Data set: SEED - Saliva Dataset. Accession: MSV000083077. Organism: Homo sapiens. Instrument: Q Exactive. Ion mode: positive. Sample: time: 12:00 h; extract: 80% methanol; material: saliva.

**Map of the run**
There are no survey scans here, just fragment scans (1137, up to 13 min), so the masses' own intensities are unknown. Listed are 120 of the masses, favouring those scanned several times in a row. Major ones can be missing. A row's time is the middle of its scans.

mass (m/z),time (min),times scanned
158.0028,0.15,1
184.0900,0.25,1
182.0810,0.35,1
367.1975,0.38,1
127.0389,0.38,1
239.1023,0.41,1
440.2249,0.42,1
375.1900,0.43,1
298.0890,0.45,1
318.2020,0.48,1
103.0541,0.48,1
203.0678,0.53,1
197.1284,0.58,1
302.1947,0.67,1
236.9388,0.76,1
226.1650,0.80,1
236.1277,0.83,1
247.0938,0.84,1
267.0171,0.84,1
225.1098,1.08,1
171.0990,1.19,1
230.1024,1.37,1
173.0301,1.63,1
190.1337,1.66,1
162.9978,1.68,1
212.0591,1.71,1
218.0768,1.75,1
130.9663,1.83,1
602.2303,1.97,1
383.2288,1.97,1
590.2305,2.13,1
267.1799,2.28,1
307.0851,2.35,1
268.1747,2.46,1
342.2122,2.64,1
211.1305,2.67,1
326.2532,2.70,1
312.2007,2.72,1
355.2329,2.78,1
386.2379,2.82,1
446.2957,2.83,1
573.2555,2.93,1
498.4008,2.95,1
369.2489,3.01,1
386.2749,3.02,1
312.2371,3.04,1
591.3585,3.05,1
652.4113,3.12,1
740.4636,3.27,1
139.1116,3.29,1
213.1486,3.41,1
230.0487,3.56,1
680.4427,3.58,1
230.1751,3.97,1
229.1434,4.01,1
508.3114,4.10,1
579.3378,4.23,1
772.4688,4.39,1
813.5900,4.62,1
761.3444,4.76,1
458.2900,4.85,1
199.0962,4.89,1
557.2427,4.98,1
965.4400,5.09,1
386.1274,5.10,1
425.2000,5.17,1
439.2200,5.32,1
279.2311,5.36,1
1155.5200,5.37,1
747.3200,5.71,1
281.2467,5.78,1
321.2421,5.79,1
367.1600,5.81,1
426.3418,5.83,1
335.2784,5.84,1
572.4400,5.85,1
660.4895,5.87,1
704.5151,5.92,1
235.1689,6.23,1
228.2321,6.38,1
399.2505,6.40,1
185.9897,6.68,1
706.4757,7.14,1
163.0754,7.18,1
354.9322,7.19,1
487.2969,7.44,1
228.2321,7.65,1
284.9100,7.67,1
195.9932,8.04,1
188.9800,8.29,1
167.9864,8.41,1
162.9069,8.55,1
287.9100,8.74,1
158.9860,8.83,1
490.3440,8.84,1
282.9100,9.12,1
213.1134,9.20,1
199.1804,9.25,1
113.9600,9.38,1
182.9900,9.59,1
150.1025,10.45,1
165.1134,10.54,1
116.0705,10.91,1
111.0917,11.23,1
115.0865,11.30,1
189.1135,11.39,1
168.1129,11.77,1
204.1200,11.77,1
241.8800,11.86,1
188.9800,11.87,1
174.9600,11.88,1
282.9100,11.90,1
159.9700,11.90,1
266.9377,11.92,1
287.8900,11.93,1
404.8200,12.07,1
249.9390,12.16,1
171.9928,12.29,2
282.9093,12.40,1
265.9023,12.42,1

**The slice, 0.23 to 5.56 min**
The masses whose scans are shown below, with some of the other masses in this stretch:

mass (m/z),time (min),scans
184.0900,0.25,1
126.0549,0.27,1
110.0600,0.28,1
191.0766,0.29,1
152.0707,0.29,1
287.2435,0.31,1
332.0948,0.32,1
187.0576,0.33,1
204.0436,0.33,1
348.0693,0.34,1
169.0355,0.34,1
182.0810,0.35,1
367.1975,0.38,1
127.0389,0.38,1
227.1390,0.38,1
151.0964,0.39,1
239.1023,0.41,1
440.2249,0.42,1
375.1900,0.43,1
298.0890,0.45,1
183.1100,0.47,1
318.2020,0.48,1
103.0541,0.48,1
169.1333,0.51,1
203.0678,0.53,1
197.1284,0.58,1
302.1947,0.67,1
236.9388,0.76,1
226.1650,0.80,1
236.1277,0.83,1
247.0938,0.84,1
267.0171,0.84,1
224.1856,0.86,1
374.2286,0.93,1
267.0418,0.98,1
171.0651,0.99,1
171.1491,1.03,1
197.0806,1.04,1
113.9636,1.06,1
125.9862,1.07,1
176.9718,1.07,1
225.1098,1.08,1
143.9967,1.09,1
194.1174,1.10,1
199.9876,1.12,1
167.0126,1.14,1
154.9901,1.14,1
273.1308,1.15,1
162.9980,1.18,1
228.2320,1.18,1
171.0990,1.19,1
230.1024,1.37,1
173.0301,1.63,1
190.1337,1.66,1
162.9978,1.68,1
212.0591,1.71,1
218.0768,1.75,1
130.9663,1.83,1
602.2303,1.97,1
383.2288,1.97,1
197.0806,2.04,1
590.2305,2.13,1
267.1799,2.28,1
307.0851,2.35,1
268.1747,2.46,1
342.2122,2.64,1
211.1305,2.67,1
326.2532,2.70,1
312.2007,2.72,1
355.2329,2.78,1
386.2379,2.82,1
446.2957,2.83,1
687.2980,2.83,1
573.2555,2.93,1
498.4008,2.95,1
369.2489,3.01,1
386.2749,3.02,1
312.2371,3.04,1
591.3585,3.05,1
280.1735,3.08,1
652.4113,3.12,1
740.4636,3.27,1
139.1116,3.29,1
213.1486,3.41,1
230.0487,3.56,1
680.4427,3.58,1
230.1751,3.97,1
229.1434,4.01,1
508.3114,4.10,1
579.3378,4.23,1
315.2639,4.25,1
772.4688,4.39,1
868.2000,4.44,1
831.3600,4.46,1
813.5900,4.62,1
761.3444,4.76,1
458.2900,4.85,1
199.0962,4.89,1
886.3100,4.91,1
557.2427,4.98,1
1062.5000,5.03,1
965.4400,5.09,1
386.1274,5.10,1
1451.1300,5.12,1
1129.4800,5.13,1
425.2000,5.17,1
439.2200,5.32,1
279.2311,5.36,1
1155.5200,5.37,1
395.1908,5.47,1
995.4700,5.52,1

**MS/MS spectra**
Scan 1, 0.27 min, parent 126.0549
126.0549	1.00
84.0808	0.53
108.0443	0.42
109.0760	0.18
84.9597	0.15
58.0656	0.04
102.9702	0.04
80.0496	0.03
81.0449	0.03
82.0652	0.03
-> C6H8NO2+; most likely C6H7NO2 as [M+H]+. No structure assigned.

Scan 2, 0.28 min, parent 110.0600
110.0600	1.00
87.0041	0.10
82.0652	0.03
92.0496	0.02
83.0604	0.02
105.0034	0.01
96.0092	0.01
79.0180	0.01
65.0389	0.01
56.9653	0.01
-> Composition C6H8NO+; not identified further. A better scan would help confirm this.

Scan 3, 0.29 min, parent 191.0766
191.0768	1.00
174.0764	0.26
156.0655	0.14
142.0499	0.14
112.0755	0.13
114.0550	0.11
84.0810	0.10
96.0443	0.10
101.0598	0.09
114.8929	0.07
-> No annotation.

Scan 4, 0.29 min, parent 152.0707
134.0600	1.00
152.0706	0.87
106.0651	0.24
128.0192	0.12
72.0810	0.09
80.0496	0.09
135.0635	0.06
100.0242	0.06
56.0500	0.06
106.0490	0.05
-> C8H10NO2+; most likely C8H9NO2 as [M+H]+. No structure assigned.
Ranked candidates for C8H9NO2 [M+H]+:
  N-Methylanthranilic Acid, CNc1ccccc1C(=O)O: 43%
  2-Amino-3-methylbenzoic acid, Cc1cccc(C(=O)O)c1N: 4%
  something else: 53%
Fragment ions:
  152.0706 C8H10NO2+ (precursor)
  134.0600 C8H8NO+ loss of H2O
  106.0651 C7H8N+ loss of CH2O2
  80.0496 C5H6N+ loss of C3H4O2
  56.0500 C3H6N+ loss of C5H4O2

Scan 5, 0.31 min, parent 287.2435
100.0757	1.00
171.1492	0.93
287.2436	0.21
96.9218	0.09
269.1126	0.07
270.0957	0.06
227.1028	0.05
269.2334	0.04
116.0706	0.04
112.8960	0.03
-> [M+H]+ of C14H30N4O2, probably N1,N12-Diacetylspermine, CC(=O)NCCCNCCCCNCCCNC(C)=O. Class: Carboximidic acids and derivatives.
Ranked candidates for C14H30N4O2 [M+H]+:
  N1,N12-Diacetylspermine, CC(=O)NCCCNCCCCNCCCNC(C)=O: 72%
  something else: 28%
Fragment ions:
  287.2436 C14H31N4O2+ (precursor)
  171.1492 C9H19N2O+ (piece *CCCCNCCCNC(C)=O)
  100.0757 C5H10NO+ (piece *CCCNC(C)=O)

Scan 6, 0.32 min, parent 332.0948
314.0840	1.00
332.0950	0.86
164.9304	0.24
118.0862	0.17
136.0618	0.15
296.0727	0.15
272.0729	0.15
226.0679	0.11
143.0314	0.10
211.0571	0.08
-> [M+Na]+ of C11H19NO9. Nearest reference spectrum N-acetylneuraminate, CC(O)=NC1C(O)CC(O)(C(=O)O)OC1C(O)C(O)CO; the fit is partial, so an isomer is as likely. Class: Organic oxygen compounds > Organooxygen compounds.
Fragment ions:
  332.0950 C11H19NNaO9+ (precursor)
  314.0840 C11H17NNaO8+ loss of H2O
  226.0679 C8H13NNaO5+ loss of C3H6O4
  211.0571 C8H12NaO5+ loss of C3H7NO4
  143.0314 C4H8NaO4+ loss of C7H11NO5

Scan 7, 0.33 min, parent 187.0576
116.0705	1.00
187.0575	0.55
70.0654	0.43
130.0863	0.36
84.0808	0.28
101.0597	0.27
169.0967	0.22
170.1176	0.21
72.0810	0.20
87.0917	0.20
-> By mass alone: 101.0597 C5H9O2+.

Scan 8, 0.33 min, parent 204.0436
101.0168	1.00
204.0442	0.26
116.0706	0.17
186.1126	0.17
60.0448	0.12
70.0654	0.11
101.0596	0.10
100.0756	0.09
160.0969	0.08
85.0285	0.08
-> Candidate ion formulas, none certain: C6H10N3O3S+ 0.89. The first would be C6H9N3O3S as [M+H]+. Assuming C6H10N3O3S+: assigned product ions: 116.0706 C5H10NO2+, 101.0596 C5H9O2+, 101.0168 C3H5N2S+, 100.0756 C5H10NO+, 85.0285 C4H5O2+, 70.0654 C4H8N+, 60.0448 C2H6NO+.

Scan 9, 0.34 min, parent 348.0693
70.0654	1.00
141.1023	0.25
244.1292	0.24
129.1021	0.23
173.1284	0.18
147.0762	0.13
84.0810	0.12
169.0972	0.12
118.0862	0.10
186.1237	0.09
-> Elutes with scan 6, and the two masses fit one molecule, C11H19NO9, as [M+Na]+ there and [M+K]+ here. Without that clue: Tentatively adenosine 5'-monophosphate, Nc1ncnc2c1ncn2C1OC(COP(=O)(O)O)C(O)C1O (C10H14N5O7P, [M+H]+). Class: Purine nucleotides. A better scan would help confirm this.
Ranked candidates for C10H14N5O7P [M+H]+:
  adenosine 5'-monophosphate, Nc1ncnc2c1ncn2C1OC(COP(=O)(O)O)C(O)C1O: 68%
  2'-Adenylic acid, Nc1ncnc2c1ncn2C1OC(CO)C(O)C1OP(=O)(O)O: 3%
  something else: 29%
Fragment ions:
  169.0972 C8H13N2O2+ loss of C2H2N3O5P
  147.0762 C5H11N2O3+
  141.1023 C7H13N2O+
  129.1021 C6H13N2O+
  118.0862 C5H12NO2+
  84.0810 C5H10N+
  70.0654 C4H8N+

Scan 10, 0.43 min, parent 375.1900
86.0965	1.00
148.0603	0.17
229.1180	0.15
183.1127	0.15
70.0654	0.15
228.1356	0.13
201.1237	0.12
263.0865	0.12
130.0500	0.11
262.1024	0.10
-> By mass alone: 148.0603 C5H10NO4+, 130.0500 C5H8NO3+, 86.0965 C5H12N+, 70.0654 C4H8N+.

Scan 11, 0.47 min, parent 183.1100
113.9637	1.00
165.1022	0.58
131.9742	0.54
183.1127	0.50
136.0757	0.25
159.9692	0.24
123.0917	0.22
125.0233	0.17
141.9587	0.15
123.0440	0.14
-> Unassigned.

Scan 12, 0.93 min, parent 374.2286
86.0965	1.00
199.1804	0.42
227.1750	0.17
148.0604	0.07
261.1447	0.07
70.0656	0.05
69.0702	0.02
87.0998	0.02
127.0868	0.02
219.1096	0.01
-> [M+H]+ of C17H31N3O6; a weak lead is Ile-Ile-Glu, CCC(C)C(N)C(=O)NC(C(=O)NC(CCC(=O)O)C(=O)O)C(C)CC or something close to it.
Ranked candidates for C17H31N3O6 [M+H]+:
  Ile-Ile-Glu, CCC(C)C(N)C(=O)NC(C(=O)NC(CCC(=O)O)C(=O)O)C(C)CC: 8%
  Leu-Leu-Glu, CC(C)CC(N)C(=O)NC(CC(C)C)C(=O)NC(CCC(=O)O)C(=O)O: 8%
  Ile-Leu-Glu, CCC(C)C(N)C(=O)NC(CC(C)C)C(=O)NC(CCC(=O)O)C(=O)O: 7%
  Leu-Ile-Glu, CCC(C)C(NC(=O)C(N)CC(C)C)C(=O)NC(CCC(=O)O)C(=O)O: 5%
  something else: 72%
Fragment ions:
  261.1447 C11H21N2O5+ loss of C6H11NO
  227.1750 C12H23N2O2+ loss of C5H9NO4
  199.1804 C11H23N2O+ loss of C6H9NO5
  148.0604 C5H10NO4+
  86.0965 C5H12N+
  70.0656 C4H8N+

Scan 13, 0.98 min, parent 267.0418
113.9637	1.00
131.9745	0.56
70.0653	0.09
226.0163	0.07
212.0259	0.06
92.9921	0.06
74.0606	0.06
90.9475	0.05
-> Likely inorganic or metal-containing ion.

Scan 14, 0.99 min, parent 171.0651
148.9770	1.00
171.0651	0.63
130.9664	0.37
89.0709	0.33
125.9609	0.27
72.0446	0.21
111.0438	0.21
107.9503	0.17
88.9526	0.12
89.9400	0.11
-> Best ion formula, uncertain: C8H11O4+. Much of the strong signal is not assigned to this ion.

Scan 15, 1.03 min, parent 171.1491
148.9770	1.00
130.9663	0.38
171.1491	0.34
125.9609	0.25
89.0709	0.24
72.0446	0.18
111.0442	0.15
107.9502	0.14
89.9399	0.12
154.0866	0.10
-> Best ion formula, uncertain: C9H19N2O+. Much of the strong signal is not assigned to this ion.

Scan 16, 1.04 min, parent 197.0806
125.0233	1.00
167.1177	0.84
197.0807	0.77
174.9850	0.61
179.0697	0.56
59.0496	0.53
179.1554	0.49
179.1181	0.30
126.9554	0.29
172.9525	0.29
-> Best ion formula, uncertain: C10H13O4+.

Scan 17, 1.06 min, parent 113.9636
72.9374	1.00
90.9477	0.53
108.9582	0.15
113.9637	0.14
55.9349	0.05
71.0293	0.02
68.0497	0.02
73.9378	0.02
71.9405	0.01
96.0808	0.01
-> Likely iron adduct ion: FeC2H4NO+.

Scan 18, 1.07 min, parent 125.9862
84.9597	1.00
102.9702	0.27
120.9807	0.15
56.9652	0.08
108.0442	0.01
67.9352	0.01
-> Likely calcium adduct ion: CaC3H4NO2+.

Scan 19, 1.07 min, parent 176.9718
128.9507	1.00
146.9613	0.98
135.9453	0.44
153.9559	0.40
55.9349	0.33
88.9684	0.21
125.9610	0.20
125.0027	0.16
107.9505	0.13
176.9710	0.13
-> Likely inorganic or metal-containing ion.

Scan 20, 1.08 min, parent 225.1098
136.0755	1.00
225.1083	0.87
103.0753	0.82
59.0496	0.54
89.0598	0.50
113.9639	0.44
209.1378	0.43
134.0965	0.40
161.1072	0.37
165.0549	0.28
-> Best ion formula, uncertain: C10H18NaO4+. This spectrum alone may not be enough to confirm it. Much of the strong signal is not assigned to this ion.

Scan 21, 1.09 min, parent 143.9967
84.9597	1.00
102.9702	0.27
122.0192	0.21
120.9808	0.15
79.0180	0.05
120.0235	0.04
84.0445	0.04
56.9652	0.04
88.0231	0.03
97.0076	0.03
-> Likely inorganic or metal-containing ion.

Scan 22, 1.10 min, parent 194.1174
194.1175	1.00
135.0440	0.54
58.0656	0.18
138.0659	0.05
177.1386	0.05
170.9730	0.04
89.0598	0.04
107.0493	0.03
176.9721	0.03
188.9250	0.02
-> Tentatively (4-carboxyphenyl)methyl-trimethylazanium, C[N+](C)(C)Cc1ccc(C(=O)O)cc1 (C11H16NO2, [M]+).
Ranked candidates for C11H16NO2 [M]+:
  (4-carboxyphenyl)methyl-trimethylazanium, C[N+](C)(C)Cc1ccc(C(=O)O)cc1: 55%
  (3-carboxyphenyl)methyl-trimethylazanium, C[N+](C)(C)Cc1cccc(C(=O)O)c1: 6%
  something else: 39%
Fragment ions:
  194.1175 C11H16NO2+ (precursor)
  135.0440 C8H7O2+ loss of C3H9N
  107.0493 C7H7O+ loss of C4H9NO
  58.0656 C3H8N+ loss of C8H8O2

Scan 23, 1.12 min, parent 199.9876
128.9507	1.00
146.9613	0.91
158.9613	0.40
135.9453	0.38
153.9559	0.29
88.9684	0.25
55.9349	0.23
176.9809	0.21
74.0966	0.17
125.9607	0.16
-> Likely inorganic or metal-containing ion.

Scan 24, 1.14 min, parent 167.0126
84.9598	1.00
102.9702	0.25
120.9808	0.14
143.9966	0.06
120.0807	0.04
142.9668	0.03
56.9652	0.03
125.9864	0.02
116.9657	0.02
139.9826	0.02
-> Likely inorganic or metal-containing ion.

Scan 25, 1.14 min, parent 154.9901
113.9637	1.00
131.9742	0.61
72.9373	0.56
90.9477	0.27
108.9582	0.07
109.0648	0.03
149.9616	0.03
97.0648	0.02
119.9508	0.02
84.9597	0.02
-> Likely inorganic or metal-containing ion.

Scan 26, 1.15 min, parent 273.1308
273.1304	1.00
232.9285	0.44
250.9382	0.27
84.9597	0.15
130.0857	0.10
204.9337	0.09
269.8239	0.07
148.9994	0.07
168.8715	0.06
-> Likely inorganic or metal-containing ion.

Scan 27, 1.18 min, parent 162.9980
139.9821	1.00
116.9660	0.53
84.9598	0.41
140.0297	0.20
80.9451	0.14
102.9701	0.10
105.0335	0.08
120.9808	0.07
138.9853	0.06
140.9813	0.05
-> Likely inorganic or metal-containing ion. A better scan would help confirm this.

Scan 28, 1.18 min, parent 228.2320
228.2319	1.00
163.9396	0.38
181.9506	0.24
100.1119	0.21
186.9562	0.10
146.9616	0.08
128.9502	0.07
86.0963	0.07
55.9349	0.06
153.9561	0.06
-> Likely inorganic or metal-containing ion.

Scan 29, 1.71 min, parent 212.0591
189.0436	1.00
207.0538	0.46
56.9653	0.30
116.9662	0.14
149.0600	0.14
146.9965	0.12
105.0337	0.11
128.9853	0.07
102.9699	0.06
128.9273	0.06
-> Likely calcium adduct ion: CaC8H14NO3+.

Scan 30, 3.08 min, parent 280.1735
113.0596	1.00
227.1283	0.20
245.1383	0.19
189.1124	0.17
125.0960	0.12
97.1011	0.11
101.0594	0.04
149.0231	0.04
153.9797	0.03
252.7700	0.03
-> By mass alone: 125.0960 C8H13O+, 97.1011 C7H13+.

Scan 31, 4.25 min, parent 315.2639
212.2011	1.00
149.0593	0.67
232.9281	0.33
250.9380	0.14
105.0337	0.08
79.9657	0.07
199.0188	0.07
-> Best ion formula, uncertain: C17H35N2O3+.
Ranked candidates:
  2-[3-(decanoylamino)propyl-dimethylazaniumyl]acetate, CCCCCCCCCC(=O)NCCC[N+](C)(C)CC(=O)[O-] as [M+H]+: 12%
  carboxymethyl-[3-(decanoylamino)propyl]-dimethylazanium, CCCCCCCCCC(=O)NCCC[N+](C)(C)CC(=O)O as [M]+: 3%
  something else: 85%
Fragment ions:
  212.2011 C13H26NO+ loss of C4H9NO2
  149.0593 C9H9O2+
  105.0337 C7H5O+

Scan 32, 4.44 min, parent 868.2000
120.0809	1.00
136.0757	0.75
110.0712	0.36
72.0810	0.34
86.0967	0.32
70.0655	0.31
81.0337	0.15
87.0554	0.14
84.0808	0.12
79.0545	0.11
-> By mass alone: 136.0757 C8H10NO+, 120.0809 C8H10N+, 110.0712 C5H8N3+, 87.0554 C3H7N2O+, 86.0967 C5H12N+, 84.0808 C5H10N+, 81.0337 C5H5O+, 79.0545 C6H7+, 72.0810 C4H10N+, 70.0655 C4H8N+.

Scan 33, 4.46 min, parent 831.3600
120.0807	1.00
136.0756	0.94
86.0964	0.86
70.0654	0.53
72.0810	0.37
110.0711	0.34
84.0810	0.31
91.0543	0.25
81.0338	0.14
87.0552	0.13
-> By mass alone: 136.0756 C8H10NO+, 120.0807 C8H10N+, 110.0711 C5H8N3+, 91.0543 C7H7+, 87.0552 C3H7N2O+, 86.0964 C5H12N+, 84.0810 C5H10N+, 81.0338 C5H5O+, 72.0810 C4H10N+, 70.0654 C4H8N+.

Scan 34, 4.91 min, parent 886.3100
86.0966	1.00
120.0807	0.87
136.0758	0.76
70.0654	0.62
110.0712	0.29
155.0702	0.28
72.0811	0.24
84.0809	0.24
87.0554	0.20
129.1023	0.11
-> By mass alone: 155.0702 C8H11O3+, 136.0758 C8H10NO+, 129.1023 C6H13N2O+, 120.0807 C8H10N+, 110.0712 C5H8N3+, 87.0554 C3H7N2O+, 86.0966 C5H12N+, 84.0809 C5H10N+, 72.0811 C4H10N+, 70.0654 C4H8N+.

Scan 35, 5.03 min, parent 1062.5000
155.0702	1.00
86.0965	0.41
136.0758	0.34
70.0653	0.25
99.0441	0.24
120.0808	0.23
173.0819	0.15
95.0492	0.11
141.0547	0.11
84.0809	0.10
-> By mass alone: 173.0819 C9H9N4+, 155.0702 C8H11O3+, 141.0547 C7H9O3+, 136.0758 C8H10NO+, 120.0808 C8H10N+, 99.0441 C5H7O2+, 95.0492 C6H7O+, 86.0965 C5H12N+, 84.0809 C5H10N+, 70.0653 C4H8N+.

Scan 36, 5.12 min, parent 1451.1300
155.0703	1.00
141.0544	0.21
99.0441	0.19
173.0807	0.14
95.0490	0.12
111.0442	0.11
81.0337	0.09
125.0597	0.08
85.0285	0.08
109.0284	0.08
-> By mass alone: 155.0703 C8H11O3+, 141.0544 C7H9O3+, 125.0597 C7H9O2+, 111.0442 C6H7O2+, 109.0284 C6H5O2+, 99.0441 C5H7O2+, 95.0490 C6H7O+, 85.0285 C4H5O2+, 81.0337 C5H5O+.

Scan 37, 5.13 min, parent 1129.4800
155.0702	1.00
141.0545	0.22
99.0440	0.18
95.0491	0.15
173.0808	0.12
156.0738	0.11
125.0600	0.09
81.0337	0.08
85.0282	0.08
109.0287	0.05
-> By mass alone: 173.0808 C8H13O4+, 155.0702 C8H11O3+, 141.0545 C7H9O3+, 125.0600 C7H9O2+, 109.0287 C6H5O2+, 99.0440 C5H7O2+, 95.0491 C6H7O+, 85.0282 C4H5O2+, 81.0337 C5H5O+.

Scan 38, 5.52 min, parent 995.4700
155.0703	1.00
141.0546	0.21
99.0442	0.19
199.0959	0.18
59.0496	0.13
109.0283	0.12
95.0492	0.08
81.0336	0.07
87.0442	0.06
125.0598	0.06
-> By mass alone: 155.0703 C8H11O3+, 141.0546 C7H9O3+, 125.0598 C7H9O2+, 109.0283 C6H5O2+, 99.0442 C5H7O2+, 95.0492 C6H7O+, 87.0442 C4H7O2+, 81.0336 C5H5O+, 59.0496 C3H7O+.

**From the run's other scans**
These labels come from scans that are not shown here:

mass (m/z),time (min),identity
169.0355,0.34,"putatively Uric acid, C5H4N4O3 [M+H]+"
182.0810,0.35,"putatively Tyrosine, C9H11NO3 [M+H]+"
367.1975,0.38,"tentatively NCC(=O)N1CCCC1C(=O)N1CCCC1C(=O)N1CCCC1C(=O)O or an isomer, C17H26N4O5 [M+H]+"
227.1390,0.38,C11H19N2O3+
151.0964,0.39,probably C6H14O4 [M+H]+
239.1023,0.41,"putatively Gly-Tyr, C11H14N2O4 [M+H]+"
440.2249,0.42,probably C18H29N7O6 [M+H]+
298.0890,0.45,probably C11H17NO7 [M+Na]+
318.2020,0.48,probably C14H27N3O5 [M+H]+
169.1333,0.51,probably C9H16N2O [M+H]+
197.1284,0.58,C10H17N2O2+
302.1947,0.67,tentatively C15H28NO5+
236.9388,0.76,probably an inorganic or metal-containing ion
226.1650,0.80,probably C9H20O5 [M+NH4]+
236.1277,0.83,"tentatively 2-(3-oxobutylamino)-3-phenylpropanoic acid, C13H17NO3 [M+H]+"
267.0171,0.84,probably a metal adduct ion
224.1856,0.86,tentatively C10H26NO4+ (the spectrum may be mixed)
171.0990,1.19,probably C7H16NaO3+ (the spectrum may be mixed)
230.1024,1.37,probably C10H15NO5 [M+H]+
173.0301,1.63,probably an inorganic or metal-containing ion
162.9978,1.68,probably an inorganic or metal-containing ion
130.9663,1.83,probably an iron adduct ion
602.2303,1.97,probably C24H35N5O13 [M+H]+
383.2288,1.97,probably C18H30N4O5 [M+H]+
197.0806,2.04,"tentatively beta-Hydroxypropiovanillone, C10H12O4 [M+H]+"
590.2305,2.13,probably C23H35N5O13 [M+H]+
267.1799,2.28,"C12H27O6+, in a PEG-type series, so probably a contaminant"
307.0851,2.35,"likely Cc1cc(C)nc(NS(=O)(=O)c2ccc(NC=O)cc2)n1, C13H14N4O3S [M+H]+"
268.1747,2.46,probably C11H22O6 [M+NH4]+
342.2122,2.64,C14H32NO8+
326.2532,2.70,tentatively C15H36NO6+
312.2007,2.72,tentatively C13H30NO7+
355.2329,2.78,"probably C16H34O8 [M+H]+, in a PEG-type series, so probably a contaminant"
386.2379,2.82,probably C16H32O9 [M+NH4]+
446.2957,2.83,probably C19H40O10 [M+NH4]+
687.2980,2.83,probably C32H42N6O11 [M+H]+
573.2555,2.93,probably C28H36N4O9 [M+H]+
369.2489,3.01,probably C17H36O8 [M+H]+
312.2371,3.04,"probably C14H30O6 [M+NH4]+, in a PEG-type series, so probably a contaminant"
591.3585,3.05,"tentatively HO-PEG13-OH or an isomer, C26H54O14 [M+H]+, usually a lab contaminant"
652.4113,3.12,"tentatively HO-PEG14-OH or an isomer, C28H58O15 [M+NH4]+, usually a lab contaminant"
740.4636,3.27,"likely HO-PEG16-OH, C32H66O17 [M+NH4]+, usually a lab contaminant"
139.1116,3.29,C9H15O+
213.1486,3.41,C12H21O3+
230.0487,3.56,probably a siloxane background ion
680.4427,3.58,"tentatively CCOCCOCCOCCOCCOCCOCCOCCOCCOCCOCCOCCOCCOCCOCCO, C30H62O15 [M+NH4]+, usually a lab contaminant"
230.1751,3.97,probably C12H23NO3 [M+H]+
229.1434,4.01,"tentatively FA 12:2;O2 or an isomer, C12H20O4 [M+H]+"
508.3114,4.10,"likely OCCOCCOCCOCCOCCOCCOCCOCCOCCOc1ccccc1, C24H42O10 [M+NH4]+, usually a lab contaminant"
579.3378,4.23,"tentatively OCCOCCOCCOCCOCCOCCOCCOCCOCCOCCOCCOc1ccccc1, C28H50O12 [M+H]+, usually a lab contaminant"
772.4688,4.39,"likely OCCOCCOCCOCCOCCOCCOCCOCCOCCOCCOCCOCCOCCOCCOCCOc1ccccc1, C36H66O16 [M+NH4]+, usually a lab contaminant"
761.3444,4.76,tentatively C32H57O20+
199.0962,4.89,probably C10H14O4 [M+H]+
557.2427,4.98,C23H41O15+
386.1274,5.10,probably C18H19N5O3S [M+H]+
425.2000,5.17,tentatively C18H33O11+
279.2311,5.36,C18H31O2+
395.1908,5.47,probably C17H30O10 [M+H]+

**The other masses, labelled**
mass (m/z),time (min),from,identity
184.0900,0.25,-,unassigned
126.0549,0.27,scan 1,probably C6H7NO2 [M+H]+
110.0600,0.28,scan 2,probably C6H8NO+
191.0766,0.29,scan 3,unassigned
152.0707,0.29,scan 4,probably C8H9NO2 [M+H]+
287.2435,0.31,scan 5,"likely N1,N12-Diacetylspermine, C14H30N4O2 [M+H]+"
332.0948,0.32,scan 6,"tentatively N-acetylneuraminate or an isomer, C11H19NO9 [M+Na]+"
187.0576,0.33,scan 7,unassigned
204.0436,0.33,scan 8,unassigned
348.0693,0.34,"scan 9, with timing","tentatively adenosine 5'-monophosphate, C10H14N5O7P [M+H]+, though it may just be [M+K]+ of the molecule that gives 332.0948 (tentatively N-acetylneuraminate or an isomer)"
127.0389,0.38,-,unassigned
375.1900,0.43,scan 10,unassigned
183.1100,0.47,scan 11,unassigned
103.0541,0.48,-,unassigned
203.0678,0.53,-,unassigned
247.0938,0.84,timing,probably [M+K]+ of the molecule that gives 226.1650 (C9H20O5)
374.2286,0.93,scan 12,"tentatively Ile-Ile-Glu or an isomer, C17H31N3O6 [M+H]+"
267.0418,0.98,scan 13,probably an inorganic or metal-containing ion
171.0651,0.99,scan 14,tentatively C8H11O4+ (the spectrum may be mixed)
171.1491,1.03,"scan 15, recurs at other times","tentatively C9H19N2O+ (the spectrum may be mixed) (perhaps background, or a peak's tail)"
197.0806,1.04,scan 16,tentatively C10H13O4+
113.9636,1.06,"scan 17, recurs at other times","probably an iron adduct ion (perhaps background, or a peak's tail)"
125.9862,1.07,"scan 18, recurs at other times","probably a calcium adduct ion (perhaps background, or a peak's tail)"
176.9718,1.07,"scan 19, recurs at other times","probably an inorganic or metal-containing ion (perhaps background, or a peak's tail)"
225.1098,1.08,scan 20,tentatively C10H18NaO4+ (the spectrum may be mixed)
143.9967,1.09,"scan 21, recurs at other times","probably an inorganic or metal-containing ion (perhaps background, or a peak's tail)"
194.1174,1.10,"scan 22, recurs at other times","tentatively (4-carboxyphenyl)methyl-trimethylazanium, C11H16NO2 [M]+, usually a lab contaminant (perhaps background, or a peak's tail)"
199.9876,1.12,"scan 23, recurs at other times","probably an inorganic or metal-containing ion (perhaps background, or a peak's tail)"
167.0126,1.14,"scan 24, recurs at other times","probably an inorganic or metal-containing ion (perhaps background, or a peak's tail)"
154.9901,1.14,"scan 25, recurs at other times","probably an inorganic or metal-containing ion (perhaps background, or a peak's tail)"
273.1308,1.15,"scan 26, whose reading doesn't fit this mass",unassigned
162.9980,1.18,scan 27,probably an inorganic or metal-containing ion
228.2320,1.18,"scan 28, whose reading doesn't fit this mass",unassigned
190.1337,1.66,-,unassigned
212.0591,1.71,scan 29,probably a calcium adduct ion
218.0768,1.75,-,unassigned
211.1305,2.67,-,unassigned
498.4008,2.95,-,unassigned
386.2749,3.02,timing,probably [M+NH4]+ of the molecule that gives 369.2489 (C17H36O8)
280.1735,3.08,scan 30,unassigned
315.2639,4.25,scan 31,tentatively C17H35N2O3+
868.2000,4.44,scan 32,unassigned
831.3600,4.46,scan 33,unassigned
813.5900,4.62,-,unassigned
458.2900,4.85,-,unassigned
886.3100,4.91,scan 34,unassigned
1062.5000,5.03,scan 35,unassigned
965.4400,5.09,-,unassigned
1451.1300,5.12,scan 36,unassigned
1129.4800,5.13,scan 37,unassigned
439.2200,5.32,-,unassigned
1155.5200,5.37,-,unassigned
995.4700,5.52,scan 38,unassigned

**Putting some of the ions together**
- At 0.80 min, 2 masses probably come from one molecule, C9H20O5: 226.1650 [M+NH4]+ and 247.0938 [M+K]+.
- At 3.01 min, 2 masses probably come from one molecule, C17H36O8: 369.2489 [M+H]+ and 386.2749 [M+NH4]+.